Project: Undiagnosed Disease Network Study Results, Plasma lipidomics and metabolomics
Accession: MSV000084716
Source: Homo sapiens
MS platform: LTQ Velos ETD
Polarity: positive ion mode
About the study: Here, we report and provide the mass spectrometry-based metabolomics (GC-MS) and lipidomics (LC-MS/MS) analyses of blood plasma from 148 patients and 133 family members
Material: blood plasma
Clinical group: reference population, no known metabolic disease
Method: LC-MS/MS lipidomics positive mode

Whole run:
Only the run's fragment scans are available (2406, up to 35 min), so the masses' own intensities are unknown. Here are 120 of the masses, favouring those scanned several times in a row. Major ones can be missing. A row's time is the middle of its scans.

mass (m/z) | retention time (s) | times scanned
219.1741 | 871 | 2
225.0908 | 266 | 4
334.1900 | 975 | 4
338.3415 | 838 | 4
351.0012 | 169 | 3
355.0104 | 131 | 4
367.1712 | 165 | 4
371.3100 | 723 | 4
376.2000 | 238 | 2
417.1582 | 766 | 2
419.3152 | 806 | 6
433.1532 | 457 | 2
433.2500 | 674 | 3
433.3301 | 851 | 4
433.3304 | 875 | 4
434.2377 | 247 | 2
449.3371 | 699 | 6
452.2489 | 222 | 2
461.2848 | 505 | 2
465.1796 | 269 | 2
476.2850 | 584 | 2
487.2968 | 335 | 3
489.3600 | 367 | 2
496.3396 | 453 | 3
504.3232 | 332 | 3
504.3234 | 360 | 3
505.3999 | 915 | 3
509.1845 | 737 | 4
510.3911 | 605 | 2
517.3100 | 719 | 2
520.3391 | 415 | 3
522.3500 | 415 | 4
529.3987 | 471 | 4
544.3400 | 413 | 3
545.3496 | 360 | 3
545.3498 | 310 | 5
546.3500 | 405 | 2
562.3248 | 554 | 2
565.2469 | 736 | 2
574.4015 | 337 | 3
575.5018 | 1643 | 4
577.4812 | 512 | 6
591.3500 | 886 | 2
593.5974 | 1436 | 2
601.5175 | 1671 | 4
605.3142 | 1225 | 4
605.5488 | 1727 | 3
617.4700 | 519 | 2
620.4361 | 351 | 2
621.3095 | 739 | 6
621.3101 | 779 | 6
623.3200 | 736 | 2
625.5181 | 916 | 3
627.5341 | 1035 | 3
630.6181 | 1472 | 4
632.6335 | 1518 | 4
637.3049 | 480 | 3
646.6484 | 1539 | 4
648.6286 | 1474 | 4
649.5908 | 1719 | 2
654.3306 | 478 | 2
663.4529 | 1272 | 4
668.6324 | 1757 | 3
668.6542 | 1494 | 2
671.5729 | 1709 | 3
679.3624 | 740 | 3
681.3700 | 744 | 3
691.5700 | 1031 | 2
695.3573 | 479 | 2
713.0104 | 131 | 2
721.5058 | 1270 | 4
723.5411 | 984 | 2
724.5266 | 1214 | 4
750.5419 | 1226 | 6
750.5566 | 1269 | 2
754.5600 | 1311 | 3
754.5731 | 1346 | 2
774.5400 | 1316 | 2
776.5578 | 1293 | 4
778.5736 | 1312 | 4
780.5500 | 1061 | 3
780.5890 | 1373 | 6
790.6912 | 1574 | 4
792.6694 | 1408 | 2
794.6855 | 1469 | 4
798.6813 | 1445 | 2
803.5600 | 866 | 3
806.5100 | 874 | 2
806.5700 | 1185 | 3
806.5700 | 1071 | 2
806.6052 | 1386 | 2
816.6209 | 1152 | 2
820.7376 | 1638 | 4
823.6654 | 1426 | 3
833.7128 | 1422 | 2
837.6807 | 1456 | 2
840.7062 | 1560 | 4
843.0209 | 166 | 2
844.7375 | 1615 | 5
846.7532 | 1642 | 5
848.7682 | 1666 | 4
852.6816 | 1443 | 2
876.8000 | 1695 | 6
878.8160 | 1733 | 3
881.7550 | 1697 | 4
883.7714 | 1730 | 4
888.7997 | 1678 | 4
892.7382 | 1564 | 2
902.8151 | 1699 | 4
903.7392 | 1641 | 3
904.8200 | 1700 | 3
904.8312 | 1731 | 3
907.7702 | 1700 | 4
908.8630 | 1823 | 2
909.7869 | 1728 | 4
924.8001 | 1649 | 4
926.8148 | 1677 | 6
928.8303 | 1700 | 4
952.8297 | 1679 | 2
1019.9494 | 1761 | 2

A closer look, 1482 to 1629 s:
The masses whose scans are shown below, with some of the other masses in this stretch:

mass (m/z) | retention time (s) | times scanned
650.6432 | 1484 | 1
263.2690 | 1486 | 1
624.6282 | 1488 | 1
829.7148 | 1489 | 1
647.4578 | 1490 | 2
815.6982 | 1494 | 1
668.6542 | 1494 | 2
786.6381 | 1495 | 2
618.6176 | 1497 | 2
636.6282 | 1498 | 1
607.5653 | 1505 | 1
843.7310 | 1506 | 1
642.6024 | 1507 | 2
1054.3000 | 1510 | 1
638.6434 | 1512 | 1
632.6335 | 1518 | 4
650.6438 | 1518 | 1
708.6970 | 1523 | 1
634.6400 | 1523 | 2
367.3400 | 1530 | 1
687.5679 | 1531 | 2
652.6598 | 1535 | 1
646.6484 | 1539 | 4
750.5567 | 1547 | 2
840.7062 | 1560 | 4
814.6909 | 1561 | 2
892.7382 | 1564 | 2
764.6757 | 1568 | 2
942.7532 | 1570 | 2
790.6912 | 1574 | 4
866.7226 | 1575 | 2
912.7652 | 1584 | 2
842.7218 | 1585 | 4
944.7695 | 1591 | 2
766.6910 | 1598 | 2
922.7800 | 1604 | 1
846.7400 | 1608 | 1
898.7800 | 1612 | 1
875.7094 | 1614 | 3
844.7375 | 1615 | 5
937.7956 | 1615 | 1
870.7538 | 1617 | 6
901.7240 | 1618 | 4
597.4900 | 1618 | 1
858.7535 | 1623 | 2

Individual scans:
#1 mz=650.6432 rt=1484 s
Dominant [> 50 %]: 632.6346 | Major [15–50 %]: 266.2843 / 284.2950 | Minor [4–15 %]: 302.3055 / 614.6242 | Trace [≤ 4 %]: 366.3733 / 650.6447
A weak lead: Cer 42:1;O2, C42H83NO3, [M+H]+. Confidence 0.67.
Fragment ions: 266.2843: C18H36N+; 284.2950: C18H38NO+; 302.3055: C18H40NO2+; 614.6242: C42H80NO+ loss of 2 H2O; 632.6346: C42H82NO2+ loss of H2O; 650.6447: precursor

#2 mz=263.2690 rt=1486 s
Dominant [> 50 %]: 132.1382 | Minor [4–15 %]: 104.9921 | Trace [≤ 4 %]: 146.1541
Best ion formula, uncertain: C14H35N2O2+. Confidence 0.74.
Fragment ions: 132.1382: C7H18NO+ loss of C7H17NO

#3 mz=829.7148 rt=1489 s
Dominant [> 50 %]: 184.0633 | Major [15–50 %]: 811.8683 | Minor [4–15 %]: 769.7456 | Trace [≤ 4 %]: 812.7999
Best ion formula, uncertain: C48H98N2O6P+.

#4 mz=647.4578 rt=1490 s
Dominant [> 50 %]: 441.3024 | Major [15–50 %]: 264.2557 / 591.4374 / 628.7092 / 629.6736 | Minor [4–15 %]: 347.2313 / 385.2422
Best ion formula, uncertain: C42H64O3P+. This scan alone may not settle the call.

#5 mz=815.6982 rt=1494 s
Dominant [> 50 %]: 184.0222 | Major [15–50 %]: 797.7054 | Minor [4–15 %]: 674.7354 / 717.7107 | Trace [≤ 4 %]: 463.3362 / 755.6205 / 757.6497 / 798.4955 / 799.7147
Ion formula C47H96N2O6P+; adduct and structure open. This scan alone may not settle the call.

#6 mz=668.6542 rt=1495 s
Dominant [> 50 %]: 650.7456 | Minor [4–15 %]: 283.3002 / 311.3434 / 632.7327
Ion formula C42H86NO4+; adduct and structure open. This scan alone may not settle the call. Much of the strong signal is not assigned to this ion.

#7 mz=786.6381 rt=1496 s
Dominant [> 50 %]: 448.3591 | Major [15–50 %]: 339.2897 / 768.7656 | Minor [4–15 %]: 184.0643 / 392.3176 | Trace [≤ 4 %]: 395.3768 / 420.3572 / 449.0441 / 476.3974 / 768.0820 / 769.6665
Ion formula C45H89NO7P+; adduct and structure open. This scan alone may not settle the call.

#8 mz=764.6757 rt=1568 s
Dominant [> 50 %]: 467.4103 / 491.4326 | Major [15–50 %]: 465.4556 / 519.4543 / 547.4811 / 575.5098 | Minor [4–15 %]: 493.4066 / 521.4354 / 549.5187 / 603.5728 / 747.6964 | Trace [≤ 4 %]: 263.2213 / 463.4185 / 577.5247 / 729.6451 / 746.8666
Ion formula C47H90NO6+; adduct and structure open. Confidence 0.95. Likely class: Glycerolipids.
Fragment ions: 467.4103: C29H55O4+; 491.4326: C31H57NO3+•; 603.5728: C40H75O3+ loss of C7H15NO3

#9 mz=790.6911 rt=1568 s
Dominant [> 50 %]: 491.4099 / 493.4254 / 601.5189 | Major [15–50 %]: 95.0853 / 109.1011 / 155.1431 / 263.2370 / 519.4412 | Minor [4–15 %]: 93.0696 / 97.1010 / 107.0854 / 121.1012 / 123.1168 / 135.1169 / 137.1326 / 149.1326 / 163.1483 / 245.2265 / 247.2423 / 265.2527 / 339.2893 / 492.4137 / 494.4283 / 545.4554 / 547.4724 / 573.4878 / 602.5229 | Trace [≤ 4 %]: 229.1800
[M+NH4]+ of TG 46:3, C49H88O6 (rule-based lipid annotation).
Fragment ions: 93.0696: C7H9+; 95.0853: C7H11+; 97.1010: C7H13+; 107.0854: C8H11+; 109.1011: C8H13+; 121.1012: C9H13+; 123.1168: C9H15+; 135.1169: C10H15+; 137.1326: C10H17+; 149.1326: C11H17+; 155.1431: C10H19O+; 163.1483: C12H19+; 245.2265: C18H29+; 247.2423: C18H31+; 263.2370: C18H31O+; 265.2527: C18H33O+; 339.2893: C21H39O3+; 491.4099: C31H55O4+; 493.4254: C31H57O4+; 519.4412: C33H59O4+; 545.4554: C35H61O4+; 547.4724: C35H63O4+; 573.4878: C37H65O4+; 601.5189: C39H69O4+ loss of C10H23NO2

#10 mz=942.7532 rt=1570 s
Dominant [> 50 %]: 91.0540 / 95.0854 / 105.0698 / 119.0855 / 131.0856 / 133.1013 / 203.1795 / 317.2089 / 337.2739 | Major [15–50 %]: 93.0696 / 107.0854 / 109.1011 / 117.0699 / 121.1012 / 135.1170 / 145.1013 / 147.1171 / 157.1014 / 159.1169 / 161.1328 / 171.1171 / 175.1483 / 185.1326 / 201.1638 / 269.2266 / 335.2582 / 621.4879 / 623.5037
Lipid: TG 58:11 (C61H96O6, [M+NH4]+).
Fragment ions: 91.0540: C7H7+; 93.0696: C7H9+; 95.0854: C7H11+; 105.0698: C8H9+; 107.0854: C8H11+; 109.1011: C8H13+; 117.0699: C9H9+; 119.0855: C9H11+; 121.1012: C9H13+; 131.0856: C10H11+; 133.1013: C10H13+; 135.1170: C10H15+; 145.1013: C11H13+; 147.1171: C11H15+; 157.1014: C12H13+; 159.1169: C12H15+; 161.1328: C12H17+; 171.1171: C13H15+; 175.1483: C13H19+; 185.1326: C14H17+; 201.1638: C15H21+; 203.1795: C15H23+; 269.2266: C20H29+; 335.2582: C21H35O3+; 337.2739: C21H37O3+; 621.4879: C41H65O4+; 623.5037: C41H67O4+

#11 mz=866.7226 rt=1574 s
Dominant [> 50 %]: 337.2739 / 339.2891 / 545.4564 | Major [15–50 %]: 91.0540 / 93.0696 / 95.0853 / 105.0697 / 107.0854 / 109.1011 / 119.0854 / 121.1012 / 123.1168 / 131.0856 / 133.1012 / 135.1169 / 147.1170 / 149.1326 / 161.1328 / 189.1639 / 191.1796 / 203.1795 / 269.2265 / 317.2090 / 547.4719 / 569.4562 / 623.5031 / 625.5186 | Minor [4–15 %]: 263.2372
Level 3: TG 52:7 | C55H92O6 | [M+NH4]+. Sum composition; the individual chains are not resolved.
Fragment ions: 91.0540: C7H7+; 93.0696: C7H9+; 95.0853: C7H11+; 105.0697: C8H9+; 107.0854: C8H11+; 109.1011: C8H13+; 119.0854: C9H11+; 121.1012: C9H13+; 123.1168: C9H15+; 131.0856: C10H11+; 133.1012: C10H13+; 135.1169: C10H15+; 147.1170: C11H15+; 149.1326: C11H17+; 161.1328: C12H17+; 189.1639: C14H21+; 191.1796: C14H23+; 203.1795: C15H23+; 263.2372: C18H31O+; 269.2265: C20H29+; 337.2739: C21H37O3+; 339.2891: C21H39O3+; 545.4564: C35H61O4+; 547.4719: C35H63O4+; 569.4562: C37H61O4+; 623.5031: C41H67O4+; 625.5186: C41H69O4+

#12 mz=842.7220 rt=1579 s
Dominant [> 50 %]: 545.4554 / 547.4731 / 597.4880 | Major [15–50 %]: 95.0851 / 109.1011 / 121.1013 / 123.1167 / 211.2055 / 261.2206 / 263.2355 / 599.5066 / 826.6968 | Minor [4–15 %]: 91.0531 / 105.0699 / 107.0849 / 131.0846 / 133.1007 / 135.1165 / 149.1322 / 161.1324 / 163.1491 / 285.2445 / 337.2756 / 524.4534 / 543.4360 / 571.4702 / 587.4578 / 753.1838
Lipid: TG 50:5 (C53H92O6, [M+NH4]+).
Fragment ions: 95.0851: C7H11+; 105.0699: C8H9+; 107.0849: C8H11+; 109.1011: C8H13+; 121.1013: C9H13+; 123.1167: C9H15+; 131.0846: C10H11+; 133.1007: C10H13+; 135.1165: C10H15+; 149.1322: C11H17+; 161.1324: C12H17+; 211.2055: C14H27O+; 261.2206: C18H29O+; 545.4554: C35H61O4+; 547.4731: C35H63O4+; 571.4702: C37H63O4+; 597.4880: C39H65O4+

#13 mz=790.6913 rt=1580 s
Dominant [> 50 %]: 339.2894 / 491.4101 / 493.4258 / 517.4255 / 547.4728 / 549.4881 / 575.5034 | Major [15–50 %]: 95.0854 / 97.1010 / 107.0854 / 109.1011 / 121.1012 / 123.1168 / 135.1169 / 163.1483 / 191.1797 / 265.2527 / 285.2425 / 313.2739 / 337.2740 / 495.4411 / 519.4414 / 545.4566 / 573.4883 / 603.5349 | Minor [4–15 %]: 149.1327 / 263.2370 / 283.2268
Lipid: TG 46:3 (C49H88O6, [M+NH4]+). Sum composition; the individual chains are not resolved.
Fragment ions: 95.0854: C7H11+; 97.1010: C7H13+; 107.0854: C8H11+; 109.1011: C8H13+; 121.1012: C9H13+; 123.1168: C9H15+; 135.1169: C10H15+; 149.1327: C11H17+; 163.1483: C12H19+; 191.1797: C14H23+; 263.2370: C18H31O+; 265.2527: C18H33O+; 283.2268: C17H31O3+; 285.2425: C17H33O3+; 313.2739: C19H37O3+; 337.2740: C21H37O3+; 339.2894: C21H39O3+; 491.4101: C31H55O4+; 493.4258: C31H57O4+; 495.4411: C31H59O4+; 517.4255: C33H57O4+; 519.4414: C33H59O4+; 545.4566: C35H61O4+; 547.4728: C35H63O4+; 549.4881: C35H65O4+; 573.4883: C37H65O4+; 575.5034: C37H67O4+; 603.5349: C39H71O4+ loss of C10H21NO2

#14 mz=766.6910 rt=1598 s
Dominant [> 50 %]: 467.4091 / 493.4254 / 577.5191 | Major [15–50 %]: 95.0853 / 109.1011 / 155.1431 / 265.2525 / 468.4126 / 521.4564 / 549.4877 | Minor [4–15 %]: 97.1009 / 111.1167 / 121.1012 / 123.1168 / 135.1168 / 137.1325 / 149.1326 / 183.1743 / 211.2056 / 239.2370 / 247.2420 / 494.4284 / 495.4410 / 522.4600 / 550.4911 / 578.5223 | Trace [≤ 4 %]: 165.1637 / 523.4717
Lipid: TG 44:1 (C47H88O6, [M+NH4]+).
Fragment ions: 95.0853: C7H11+; 97.1009: C7H13+; 109.1011: C8H13+; 111.1167: C8H15+; 121.1012: C9H13+; 123.1168: C9H15+; 135.1168: C10H15+; 137.1325: C10H17+; 149.1326: C11H17+; 155.1431: C10H19O+; 183.1743: C12H23O+; 211.2056: C14H27O+; 239.2370: C16H31O+; 247.2420: C18H31+; 265.2525: C18H33O+; 467.4091: C29H55O4+; 493.4254: C31H57O4+; 495.4410: C31H59O4+; 521.4564: C33H61O4+; 549.4877: C35H65O4+; 577.5191: C37H69O4+ loss of C10H23NO2

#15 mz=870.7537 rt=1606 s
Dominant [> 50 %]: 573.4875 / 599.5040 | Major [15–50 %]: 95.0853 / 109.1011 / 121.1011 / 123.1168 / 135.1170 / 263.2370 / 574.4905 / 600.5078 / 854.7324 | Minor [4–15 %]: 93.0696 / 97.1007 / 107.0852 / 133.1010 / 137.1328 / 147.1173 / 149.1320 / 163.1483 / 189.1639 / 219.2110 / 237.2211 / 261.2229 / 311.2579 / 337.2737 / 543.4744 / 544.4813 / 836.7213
Level 3: TG 52:5 | C55H96O6 | [M+NH4]+. Only the total of carbons and double bonds is known.
Fragment ions: 93.0696: C7H9+; 95.0853: C7H11+; 97.1007: C7H13+; 107.0852: C8H11+; 109.1011: C8H13+; 121.1011: C9H13+; 123.1168: C9H15+; 133.1010: C10H13+; 135.1170: C10H15+; 137.1328: C10H17+; 147.1173: C11H15+; 149.1320: C11H17+; 163.1483: C12H19+; 189.1639: C14H21+; 219.2110: C16H27+; 237.2211: C16H29O+; 263.2370: C18H31O+; 311.2579: C19H35O3+; 337.2737: C21H37O3+; 573.4875: C37H65O4+; 599.5040: C39H67O4+; 854.7324: C55H98O6+•

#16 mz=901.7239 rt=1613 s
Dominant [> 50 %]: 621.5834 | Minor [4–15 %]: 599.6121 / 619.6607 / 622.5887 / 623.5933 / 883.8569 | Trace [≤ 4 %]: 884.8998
Best ion formula, uncertain: C57H98NaO6+.
Fragment ions: 621.5834: C40H77O4+

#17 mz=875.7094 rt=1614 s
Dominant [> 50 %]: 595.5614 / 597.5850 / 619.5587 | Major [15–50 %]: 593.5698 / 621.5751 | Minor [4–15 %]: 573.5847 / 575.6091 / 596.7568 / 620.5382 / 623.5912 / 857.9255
Elutes with scan 15, and the two masses fit one molecule, C55H96O6, as [M+NH4]+ there and [M+Na]+ here. So this ion is probably C55H96NaO6+.

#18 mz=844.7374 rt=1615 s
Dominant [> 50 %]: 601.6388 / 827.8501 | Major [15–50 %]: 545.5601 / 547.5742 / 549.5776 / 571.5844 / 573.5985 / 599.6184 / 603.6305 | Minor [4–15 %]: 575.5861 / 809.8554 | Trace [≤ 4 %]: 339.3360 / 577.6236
Best ion formula, uncertain: C53H98NO6+.

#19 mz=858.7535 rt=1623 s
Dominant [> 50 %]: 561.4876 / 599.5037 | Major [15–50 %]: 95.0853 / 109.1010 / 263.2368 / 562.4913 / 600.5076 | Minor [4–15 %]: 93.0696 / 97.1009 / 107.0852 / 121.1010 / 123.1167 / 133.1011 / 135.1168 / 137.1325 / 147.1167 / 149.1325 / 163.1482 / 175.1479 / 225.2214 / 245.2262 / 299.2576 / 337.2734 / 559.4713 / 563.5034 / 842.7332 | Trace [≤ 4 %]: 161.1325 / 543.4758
Lipid: TG 51:4 (C54H96O6, [M+NH4]+). Sum composition; the individual chains are not resolved.
Fragment ions: 93.0696: C7H9+; 95.0853: C7H11+; 97.1009: C7H13+; 107.0852: C8H11+; 109.1010: C8H13+; 121.1010: C9H13+; 123.1167: C9H15+; 133.1011: C10H13+; 135.1168: C10H15+; 137.1325: C10H17+; 147.1167: C11H15+; 149.1325: C11H17+; 163.1482: C12H19+; 175.1479: C13H19+; 225.2214: C15H29O+; 245.2262: C18H29+; 263.2368: C18H31O+; 299.2576: C18H35O3+; 337.2734: C21H37O3+; 559.4713: C36H63O4+; 561.4876: C36H65O4+; 563.5034: C36H67O4+; 599.5037: C39H67O4+

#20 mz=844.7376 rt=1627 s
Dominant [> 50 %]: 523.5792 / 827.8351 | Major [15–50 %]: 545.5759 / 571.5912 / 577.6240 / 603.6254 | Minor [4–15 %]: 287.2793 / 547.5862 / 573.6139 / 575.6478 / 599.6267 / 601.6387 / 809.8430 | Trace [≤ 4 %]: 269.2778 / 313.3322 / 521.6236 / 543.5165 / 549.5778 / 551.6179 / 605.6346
Best ion formula, uncertain: C53H98NO6+. This scan alone may not settle the call.

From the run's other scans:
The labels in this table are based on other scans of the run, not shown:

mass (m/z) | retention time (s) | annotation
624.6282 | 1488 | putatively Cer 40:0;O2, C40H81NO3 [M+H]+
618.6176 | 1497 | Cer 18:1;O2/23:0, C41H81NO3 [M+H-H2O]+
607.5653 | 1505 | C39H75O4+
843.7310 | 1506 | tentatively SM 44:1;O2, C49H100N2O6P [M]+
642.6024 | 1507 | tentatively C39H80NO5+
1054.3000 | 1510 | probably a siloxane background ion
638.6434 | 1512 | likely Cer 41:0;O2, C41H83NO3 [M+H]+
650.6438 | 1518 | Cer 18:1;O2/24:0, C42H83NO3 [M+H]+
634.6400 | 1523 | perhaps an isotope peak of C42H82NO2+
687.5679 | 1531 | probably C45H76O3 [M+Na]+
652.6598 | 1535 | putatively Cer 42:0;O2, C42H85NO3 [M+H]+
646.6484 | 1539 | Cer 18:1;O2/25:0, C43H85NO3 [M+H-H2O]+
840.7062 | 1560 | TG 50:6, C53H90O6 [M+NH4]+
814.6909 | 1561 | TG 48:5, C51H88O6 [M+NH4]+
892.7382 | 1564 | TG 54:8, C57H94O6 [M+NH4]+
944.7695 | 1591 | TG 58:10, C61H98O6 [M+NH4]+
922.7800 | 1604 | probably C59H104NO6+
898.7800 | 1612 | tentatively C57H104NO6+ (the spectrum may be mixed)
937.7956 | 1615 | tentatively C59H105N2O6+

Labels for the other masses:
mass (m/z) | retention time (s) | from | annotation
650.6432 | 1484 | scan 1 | tentatively Cer 42:1;O2, C42H83NO3 [M+H]+
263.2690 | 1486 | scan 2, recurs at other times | tentatively C14H35N2O2+ (perhaps background, or a peak's tail)
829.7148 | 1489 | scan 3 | tentatively C48H98N2O6P+
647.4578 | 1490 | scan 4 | tentatively C42H64O3P+
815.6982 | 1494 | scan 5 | probably C47H96N2O6P+
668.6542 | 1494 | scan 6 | probably C42H86NO4+ (the spectrum may be mixed)
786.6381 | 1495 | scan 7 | probably C45H89NO7P+
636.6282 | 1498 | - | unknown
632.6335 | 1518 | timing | probably [M+H-H2O]+ of the molecule that gives 650.6438 (Cer 18:1;O2/24:0)
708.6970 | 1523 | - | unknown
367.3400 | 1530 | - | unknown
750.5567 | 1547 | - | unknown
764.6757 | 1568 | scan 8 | C47H90NO6+
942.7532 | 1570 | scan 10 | TG 58:11, C61H96O6 [M+NH4]+
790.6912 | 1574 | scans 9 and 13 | TG 46:3, C49H88O6 [M+NH4]+
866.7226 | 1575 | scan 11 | TG 52:7, C55H92O6 [M+NH4]+
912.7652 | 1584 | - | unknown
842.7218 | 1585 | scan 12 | TG 50:5, C53H92O6 [M+NH4]+
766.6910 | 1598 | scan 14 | TG 44:1, C47H88O6 [M+NH4]+
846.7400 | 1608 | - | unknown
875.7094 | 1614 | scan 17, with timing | probably [M+Na]+ of the molecule that gives 870.7538 (TG 52:5)
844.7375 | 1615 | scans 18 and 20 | tentatively C53H98NO6+
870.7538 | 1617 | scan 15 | TG 52:5, C55H96O6 [M+NH4]+
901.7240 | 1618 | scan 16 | tentatively C57H98NaO6+
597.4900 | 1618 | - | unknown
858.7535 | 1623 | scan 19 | TG 51:4, C54H96O6 [M+NH4]+

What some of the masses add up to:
- At 1518 s, 2 masses probably come from one molecule, Cer 18:1;O2/24:0 (C42H83NO3): 650.6438 [M+H]+ and 632.6335 [M+H-H2O]+.
- At 1617 s, 2 masses probably come from one molecule, TG 52:5 (C55H96O6): 870.7538 [M+NH4]+ and 875.7094 [M+Na]+.